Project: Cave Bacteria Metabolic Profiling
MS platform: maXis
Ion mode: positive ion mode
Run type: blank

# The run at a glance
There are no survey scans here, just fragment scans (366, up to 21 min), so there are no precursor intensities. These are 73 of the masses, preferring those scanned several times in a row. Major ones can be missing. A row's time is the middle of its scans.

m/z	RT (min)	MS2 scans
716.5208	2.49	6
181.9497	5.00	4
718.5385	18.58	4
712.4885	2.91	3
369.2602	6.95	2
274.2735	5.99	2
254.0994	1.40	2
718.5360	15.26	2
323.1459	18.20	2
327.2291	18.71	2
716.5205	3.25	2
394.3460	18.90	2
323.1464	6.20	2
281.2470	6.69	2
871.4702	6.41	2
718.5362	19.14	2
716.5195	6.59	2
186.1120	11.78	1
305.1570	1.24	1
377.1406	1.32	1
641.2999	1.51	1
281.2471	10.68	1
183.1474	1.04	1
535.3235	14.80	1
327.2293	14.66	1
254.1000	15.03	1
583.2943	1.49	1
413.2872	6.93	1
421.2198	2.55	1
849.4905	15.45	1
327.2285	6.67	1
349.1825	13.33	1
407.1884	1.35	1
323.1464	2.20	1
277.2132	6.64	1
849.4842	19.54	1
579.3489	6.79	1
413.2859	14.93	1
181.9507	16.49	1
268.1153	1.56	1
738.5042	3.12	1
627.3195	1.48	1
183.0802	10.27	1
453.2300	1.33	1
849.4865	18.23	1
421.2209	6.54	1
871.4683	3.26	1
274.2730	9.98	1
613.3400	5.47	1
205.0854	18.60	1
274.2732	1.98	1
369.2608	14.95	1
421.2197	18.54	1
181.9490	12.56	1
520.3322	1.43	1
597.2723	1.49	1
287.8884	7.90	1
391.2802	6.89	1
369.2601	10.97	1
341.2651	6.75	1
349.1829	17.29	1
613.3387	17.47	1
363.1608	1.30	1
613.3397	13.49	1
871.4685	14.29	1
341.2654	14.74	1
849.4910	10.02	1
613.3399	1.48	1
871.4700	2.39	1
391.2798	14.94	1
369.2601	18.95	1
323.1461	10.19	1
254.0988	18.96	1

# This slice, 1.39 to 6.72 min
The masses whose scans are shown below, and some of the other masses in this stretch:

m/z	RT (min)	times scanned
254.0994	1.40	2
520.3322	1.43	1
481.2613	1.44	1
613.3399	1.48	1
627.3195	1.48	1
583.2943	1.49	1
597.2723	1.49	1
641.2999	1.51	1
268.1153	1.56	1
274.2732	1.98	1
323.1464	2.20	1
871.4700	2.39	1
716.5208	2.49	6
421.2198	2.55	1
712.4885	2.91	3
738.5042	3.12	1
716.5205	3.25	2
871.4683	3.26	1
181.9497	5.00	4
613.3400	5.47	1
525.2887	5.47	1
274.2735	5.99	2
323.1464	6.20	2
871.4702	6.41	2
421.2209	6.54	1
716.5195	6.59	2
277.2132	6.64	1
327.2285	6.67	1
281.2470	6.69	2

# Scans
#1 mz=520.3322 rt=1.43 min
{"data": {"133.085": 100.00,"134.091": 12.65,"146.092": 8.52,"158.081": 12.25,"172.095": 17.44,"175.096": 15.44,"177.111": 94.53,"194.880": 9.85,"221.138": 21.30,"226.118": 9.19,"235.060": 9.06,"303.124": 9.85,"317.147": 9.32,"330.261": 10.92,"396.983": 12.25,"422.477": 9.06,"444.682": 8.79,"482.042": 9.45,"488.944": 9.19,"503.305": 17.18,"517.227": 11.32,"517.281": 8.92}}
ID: Likely undecaethylene glycol, OCCOCCOCCOCCOCCOCCOCCOCCOCCOCCOCCO (C22H46O12, [M+NH4]+). (p = 0.83).
Peaks:
  503.305 C22H47O12+ loss of NH3
  317.147 C11H25O10+
  235.060 C12H11O5+
  221.138 C10H21O5+ (piece *CCOCCOCCOCCOCCO)
  177.111 C8H17O4+ (piece *CCOCCOCCOCCO)
  175.096 C8H15O4+
  172.095 C8H14NO3+
  158.081 C7H12NO3+
  133.085 C6H13O3+ (piece *CCOCCOCCO)
Ranked candidates for C22H46O12 [M+NH4]+:
  undecaethylene glycol, OCCOCCOCCOCCOCCOCCOCCOCCOCCOCCOCCO, p=83%
  none of these, p=17%

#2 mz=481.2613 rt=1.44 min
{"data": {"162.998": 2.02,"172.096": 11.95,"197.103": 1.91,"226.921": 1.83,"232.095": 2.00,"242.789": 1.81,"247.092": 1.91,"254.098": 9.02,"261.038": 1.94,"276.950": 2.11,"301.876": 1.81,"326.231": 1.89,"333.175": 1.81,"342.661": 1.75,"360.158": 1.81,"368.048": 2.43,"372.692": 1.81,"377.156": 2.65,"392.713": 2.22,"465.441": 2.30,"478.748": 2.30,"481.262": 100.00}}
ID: Tentative composition C20H42NaO11+. This ion alone may not settle the call.

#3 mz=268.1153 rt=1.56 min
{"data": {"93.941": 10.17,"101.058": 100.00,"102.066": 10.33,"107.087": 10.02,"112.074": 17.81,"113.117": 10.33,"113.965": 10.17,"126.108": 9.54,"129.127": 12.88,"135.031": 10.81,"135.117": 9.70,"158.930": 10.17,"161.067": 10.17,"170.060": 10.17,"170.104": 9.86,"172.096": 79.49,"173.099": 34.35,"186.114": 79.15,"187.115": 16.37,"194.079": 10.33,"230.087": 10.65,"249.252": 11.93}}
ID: Ranked ion formulas (unconfirmed): C13H18NO5+, score 0.14.

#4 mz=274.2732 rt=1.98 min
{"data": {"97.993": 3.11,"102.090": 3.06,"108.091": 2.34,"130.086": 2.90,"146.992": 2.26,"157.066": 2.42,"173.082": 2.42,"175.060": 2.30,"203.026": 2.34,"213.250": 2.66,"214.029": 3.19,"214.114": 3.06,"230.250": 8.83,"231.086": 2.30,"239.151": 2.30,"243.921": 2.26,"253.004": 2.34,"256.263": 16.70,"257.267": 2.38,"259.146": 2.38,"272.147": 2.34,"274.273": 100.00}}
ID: Tentative composition C16H36NO2+.

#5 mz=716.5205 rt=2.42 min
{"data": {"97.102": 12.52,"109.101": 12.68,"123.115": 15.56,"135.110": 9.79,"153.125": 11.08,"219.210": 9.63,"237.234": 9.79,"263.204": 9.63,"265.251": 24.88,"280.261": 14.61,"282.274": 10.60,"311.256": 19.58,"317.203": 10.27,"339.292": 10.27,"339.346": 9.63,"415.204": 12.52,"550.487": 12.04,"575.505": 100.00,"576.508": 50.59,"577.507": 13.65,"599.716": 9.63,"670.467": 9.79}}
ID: PE 34:2, C39H74NO8P, [M+H]+; phosphatidylethanolamine by its class-specific fragments. Only the total of carbons and double bonds is known.
Peaks:
  576.508 C33H71NO4P+
  575.505 C37H67O4+
  550.487 C34H64NO4+
  311.256 C19H35O3+
  280.261 C18H34NO+
  265.251 C18H33O+
  263.204 C17H27O2+
  219.210 C16H27+
  109.101 C8H13+
  97.102 C7H13+

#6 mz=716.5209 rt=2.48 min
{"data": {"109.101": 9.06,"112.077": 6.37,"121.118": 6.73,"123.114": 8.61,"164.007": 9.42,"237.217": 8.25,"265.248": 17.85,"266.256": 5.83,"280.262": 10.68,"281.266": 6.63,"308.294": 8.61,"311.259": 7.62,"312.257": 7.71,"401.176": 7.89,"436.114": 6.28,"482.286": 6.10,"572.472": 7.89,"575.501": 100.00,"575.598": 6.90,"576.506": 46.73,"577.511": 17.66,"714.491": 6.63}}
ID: Lipid: PE 34:2 (C39H74NO8P, [M+H]+).
Peaks:
  575.501 C37H67O4+
  482.286 C22H45NO8P+
  311.259 C19H35O3+
  308.294 C20H38NO+
  280.262 C18H34NO+
  112.077 C6H10NO+
  109.101 C8H13+

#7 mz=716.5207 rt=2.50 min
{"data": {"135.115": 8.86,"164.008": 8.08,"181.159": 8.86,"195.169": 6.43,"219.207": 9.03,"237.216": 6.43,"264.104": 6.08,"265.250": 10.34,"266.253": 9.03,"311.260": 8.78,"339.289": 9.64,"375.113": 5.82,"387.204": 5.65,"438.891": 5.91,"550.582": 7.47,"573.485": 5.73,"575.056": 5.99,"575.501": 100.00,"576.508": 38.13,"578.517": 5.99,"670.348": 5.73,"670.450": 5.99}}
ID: Lipid: PE 34:2 (C39H74NO8P, [M+H]+).
Peaks:
  578.517 C36H68NO4+
  576.508 C33H71NO4P+
  575.501 C37H67O4+
  339.289 C21H39O3+
  311.260 C19H35O3+
  265.250 C18H33O+
  264.104 C17H14NO2+
  181.159 C12H21O+
  135.115 C10H15+

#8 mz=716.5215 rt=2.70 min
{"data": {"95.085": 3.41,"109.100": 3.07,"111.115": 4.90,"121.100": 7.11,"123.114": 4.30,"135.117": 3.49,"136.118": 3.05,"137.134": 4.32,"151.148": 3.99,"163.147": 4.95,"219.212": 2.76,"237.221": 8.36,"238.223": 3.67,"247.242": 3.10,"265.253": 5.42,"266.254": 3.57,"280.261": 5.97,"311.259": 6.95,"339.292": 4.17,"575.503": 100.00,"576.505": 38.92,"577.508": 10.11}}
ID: phosphatidylethanolamine; PE 34:2; C39H74NO8P; [M+H]+.
Peaks:
  575.503 C37H67O4+
  339.292 C21H39O3+
  311.259 C19H35O3+
  280.261 C18H34NO+
  265.253 C18H33O+
  237.221 C16H29O+
  163.147 C12H19+
  137.134 C10H17+
  121.100 C9H13+

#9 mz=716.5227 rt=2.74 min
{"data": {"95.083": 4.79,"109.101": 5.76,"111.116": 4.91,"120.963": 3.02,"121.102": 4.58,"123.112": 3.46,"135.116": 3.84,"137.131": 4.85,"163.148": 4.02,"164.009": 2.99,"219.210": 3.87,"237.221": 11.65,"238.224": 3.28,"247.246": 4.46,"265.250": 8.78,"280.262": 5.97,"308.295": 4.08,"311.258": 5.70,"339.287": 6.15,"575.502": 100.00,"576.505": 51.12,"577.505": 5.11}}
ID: [M+H]+ of PE 34:2, C39H74NO8P (rule-based lipid annotation).
Peaks:
  575.502 C37H67O4+
  339.287 C21H39O3+
  311.258 C19H35O3+
  308.295 C20H38NO+
  280.262 C18H34NO+
  265.250 C18H33O+
  237.221 C16H29O+
  163.148 C12H19+
  137.131 C10H17+
  121.102 C9H13+
  111.116 C8H15+
  109.101 C8H13+

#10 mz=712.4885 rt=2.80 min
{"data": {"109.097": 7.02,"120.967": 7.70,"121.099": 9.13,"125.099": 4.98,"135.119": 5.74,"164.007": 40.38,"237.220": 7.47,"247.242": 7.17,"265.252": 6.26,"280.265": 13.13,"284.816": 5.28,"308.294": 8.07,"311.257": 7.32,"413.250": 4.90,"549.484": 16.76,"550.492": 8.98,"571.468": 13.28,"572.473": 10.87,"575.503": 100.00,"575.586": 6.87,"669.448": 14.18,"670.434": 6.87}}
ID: C37H72NNaO8P+; most likely C37H72NO8P as [M+Na]+. No structure assigned. (p = 0.87). Class: Glycerophospholipids.
Peaks:
  669.448 C35H67NaO8P+ loss of C2H5N
  575.503 C35H68NaO4+
  571.468 C35H64NaO4+
  280.265 C18H34NO+
  164.007 C2H8NNaO4P+

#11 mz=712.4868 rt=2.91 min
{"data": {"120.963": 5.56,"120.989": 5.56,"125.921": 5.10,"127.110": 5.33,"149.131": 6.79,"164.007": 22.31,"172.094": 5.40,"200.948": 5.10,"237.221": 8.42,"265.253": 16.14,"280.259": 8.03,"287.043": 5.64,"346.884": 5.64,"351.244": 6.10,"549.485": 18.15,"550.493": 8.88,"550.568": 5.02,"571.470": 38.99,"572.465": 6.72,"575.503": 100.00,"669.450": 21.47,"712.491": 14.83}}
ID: C37H72NNaO8P+; most likely C37H72NO8P as [M+Na]+. No structure assigned. (p = 0.86).
Peaks:
  712.491 C37H72NNaO8P+ (precursor)
  669.450 C35H67NaO8P+ loss of C2H5N
  575.503 C35H68NaO4+
  571.470 C35H64NaO4+
  280.259 C16H35NNaO+
  172.094 C6H15NNaO3+
  164.007 C2H8NNaO4P+
  127.110 C8H15O+
  120.989 C4H2NaO3+

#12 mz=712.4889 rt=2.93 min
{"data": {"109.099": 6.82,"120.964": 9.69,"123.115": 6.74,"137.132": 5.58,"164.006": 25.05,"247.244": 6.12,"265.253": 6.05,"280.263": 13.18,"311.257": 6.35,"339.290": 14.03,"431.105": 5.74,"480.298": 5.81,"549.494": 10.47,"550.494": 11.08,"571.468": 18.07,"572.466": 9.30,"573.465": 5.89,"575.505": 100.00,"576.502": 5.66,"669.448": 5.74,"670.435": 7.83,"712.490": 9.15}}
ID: C37H72NNaO8P+; most likely C37H72NO8P as [M+Na]+. No structure assigned. (p = 0.86).
Peaks:
  712.490 C37H72NNaO8P+ (precursor)
  670.435 C34H66NNaO8P+ loss of C3H6
  669.448 C35H67NaO8P+ loss of C2H5N
  575.505 C35H68NaO4+
  571.468 C35H64NaO4+
  549.494 C35H65O4+
  247.244 C18H31+
  137.132 C10H17+

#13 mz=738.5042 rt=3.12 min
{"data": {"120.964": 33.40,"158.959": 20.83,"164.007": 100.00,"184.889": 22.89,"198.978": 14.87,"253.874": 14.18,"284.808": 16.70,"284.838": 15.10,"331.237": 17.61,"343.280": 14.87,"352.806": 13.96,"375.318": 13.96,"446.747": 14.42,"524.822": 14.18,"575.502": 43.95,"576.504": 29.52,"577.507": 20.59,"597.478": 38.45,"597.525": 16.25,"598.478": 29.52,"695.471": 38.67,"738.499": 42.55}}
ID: Likely the lipid PE 34:2 (C39H74NO8P, [M+Na]+). (p = 0.75).
Peaks:
  738.499 C39H74NNaO8P+ (precursor)
  695.471 C37H69NaO8P+ loss of C2H5N
  597.525 C38H70NaO3+
  164.007 C2H8NNaO4P+

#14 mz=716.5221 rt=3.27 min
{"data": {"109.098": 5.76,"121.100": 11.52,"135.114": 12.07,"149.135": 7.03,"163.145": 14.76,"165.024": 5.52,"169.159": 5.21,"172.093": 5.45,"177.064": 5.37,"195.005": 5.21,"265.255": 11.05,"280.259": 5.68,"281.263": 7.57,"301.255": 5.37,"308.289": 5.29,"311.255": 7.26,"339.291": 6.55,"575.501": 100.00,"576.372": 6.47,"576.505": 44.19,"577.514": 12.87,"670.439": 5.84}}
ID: Lipid: PE 34:2 (C39H74NO8P, [M+H]+).
Peaks:
  576.372 C29H55NO8P+
  575.501 C37H67O4+
  339.291 C21H39O3+
  311.255 C19H35O3+
  301.255 C21H33O+
  265.255 C18H33O+
  195.005 C5H8O6P+
  169.159 C11H21O+
  121.100 C9H13+

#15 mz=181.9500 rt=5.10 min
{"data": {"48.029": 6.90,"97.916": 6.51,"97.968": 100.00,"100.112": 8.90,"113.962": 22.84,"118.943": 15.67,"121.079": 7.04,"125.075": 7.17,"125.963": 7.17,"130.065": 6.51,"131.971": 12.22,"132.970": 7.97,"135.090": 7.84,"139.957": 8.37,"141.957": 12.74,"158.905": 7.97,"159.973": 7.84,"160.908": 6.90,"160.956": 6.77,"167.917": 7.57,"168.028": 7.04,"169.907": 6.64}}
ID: Not annotated.

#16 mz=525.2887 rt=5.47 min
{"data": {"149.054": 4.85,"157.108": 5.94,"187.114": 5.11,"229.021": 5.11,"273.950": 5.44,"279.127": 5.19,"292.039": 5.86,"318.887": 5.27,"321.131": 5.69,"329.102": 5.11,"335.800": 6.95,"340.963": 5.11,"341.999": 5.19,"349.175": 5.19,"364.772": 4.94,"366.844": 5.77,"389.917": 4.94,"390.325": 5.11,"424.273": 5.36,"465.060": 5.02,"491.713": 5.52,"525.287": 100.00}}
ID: Tentative composition C22H46NaO12+. This ion alone may not settle the call.

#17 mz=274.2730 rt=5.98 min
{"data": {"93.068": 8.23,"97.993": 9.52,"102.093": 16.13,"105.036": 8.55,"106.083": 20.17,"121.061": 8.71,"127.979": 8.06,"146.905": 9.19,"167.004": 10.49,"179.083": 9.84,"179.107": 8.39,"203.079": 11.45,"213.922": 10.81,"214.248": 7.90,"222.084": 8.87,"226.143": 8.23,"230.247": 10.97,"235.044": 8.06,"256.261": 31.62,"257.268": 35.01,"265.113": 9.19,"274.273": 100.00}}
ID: Tentative composition C16H36NO2+.

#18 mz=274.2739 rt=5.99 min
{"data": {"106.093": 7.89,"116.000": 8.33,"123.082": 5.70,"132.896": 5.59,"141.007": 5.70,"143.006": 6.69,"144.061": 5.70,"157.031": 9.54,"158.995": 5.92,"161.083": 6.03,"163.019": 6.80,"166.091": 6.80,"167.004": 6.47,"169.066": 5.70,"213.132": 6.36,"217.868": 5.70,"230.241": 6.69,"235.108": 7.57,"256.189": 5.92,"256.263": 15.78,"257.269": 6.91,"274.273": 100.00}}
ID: Tentative composition C16H36NO2+.

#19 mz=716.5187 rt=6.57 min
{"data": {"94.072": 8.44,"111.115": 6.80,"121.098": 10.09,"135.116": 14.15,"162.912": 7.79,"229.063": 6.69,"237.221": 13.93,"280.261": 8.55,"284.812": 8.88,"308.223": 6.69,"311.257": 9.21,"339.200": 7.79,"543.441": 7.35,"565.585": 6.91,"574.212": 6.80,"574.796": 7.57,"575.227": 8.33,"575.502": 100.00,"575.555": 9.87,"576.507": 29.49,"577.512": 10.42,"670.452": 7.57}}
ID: PE 34:2, C39H74NO8P, [M+H]+; phosphatidylethanolamine by its class-specific fragments.
Peaks:
  575.502 C37H67O4+
  311.257 C19H35O3+
  308.223 C18H30NO3+
  280.261 C18H34NO+
  237.221 C16H29O+
  135.116 C10H15+
  111.115 C8H15+

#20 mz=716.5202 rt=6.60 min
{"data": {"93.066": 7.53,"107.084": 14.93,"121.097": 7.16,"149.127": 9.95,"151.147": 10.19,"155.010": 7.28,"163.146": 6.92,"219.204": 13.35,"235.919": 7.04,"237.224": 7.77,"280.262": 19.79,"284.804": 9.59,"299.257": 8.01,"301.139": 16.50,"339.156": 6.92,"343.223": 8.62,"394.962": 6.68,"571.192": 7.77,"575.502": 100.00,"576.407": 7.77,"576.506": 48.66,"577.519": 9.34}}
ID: Fragments are those of a phosphatidylethanolamine. Mass fits PE 34:2, C39H74NO8P, as [M+H]+.
Peaks:
  577.519 C37H69O4+
  576.407 C30H59NO7P+
  575.502 C37H67O4+
  301.139 C11H26O7P+
  299.257 C18H35O3+
  280.262 C18H34NO+
  237.224 C16H29O+
  155.010 C3H8O5P+
  151.147 C11H19+
  107.084 C8H11+

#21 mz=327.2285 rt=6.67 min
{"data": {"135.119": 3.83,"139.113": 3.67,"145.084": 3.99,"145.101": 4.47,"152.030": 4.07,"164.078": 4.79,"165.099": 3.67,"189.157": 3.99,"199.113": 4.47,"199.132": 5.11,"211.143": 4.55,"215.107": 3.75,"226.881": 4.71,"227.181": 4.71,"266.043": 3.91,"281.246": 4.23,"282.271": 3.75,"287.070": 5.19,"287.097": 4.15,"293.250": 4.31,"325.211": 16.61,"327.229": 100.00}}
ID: Ion formula C20H32NaO2+; adduct and structure open. This ion alone may not settle the call.

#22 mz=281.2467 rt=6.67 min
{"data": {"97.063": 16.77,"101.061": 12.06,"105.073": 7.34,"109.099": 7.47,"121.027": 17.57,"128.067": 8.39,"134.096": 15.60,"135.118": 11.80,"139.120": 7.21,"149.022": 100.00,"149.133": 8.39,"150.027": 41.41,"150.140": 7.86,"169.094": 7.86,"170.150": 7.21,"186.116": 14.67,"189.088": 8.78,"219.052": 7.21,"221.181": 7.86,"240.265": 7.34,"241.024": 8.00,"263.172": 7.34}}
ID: Unassigned.

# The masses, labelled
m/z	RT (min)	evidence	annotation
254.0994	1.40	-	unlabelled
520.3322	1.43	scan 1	likely undecaethylene glycol, C22H46O12 [M+NH4]+, usually a lab contaminant
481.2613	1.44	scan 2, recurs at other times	tentatively C20H42NaO11+ (perhaps background, or a peak's tail)
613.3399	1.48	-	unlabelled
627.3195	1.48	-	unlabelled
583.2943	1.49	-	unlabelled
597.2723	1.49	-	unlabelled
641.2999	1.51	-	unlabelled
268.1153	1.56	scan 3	unlabelled
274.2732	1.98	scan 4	tentatively C16H36NO2+
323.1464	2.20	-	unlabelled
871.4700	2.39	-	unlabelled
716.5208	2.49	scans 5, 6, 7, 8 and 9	PE 34:2, C39H74NO8P [M+H]+
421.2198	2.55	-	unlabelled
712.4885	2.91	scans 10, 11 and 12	probably C37H72NO8P [M+Na]+
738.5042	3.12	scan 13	likely PE 34:2, C39H74NO8P [M+Na]+
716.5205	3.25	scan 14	PE 34:2, C39H74NO8P [M+H]+
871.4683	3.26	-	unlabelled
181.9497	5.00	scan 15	unlabelled
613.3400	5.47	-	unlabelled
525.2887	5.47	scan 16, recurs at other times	tentatively C22H46NaO12+ (perhaps background, or a peak's tail)
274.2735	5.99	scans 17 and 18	tentatively C16H36NO2+
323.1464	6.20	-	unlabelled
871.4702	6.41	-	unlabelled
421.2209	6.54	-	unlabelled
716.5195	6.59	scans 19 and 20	PE 34:2, C39H74NO8P [M+H]+
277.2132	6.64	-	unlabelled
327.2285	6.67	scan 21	probably C20H32NaO2+
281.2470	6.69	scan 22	unlabelled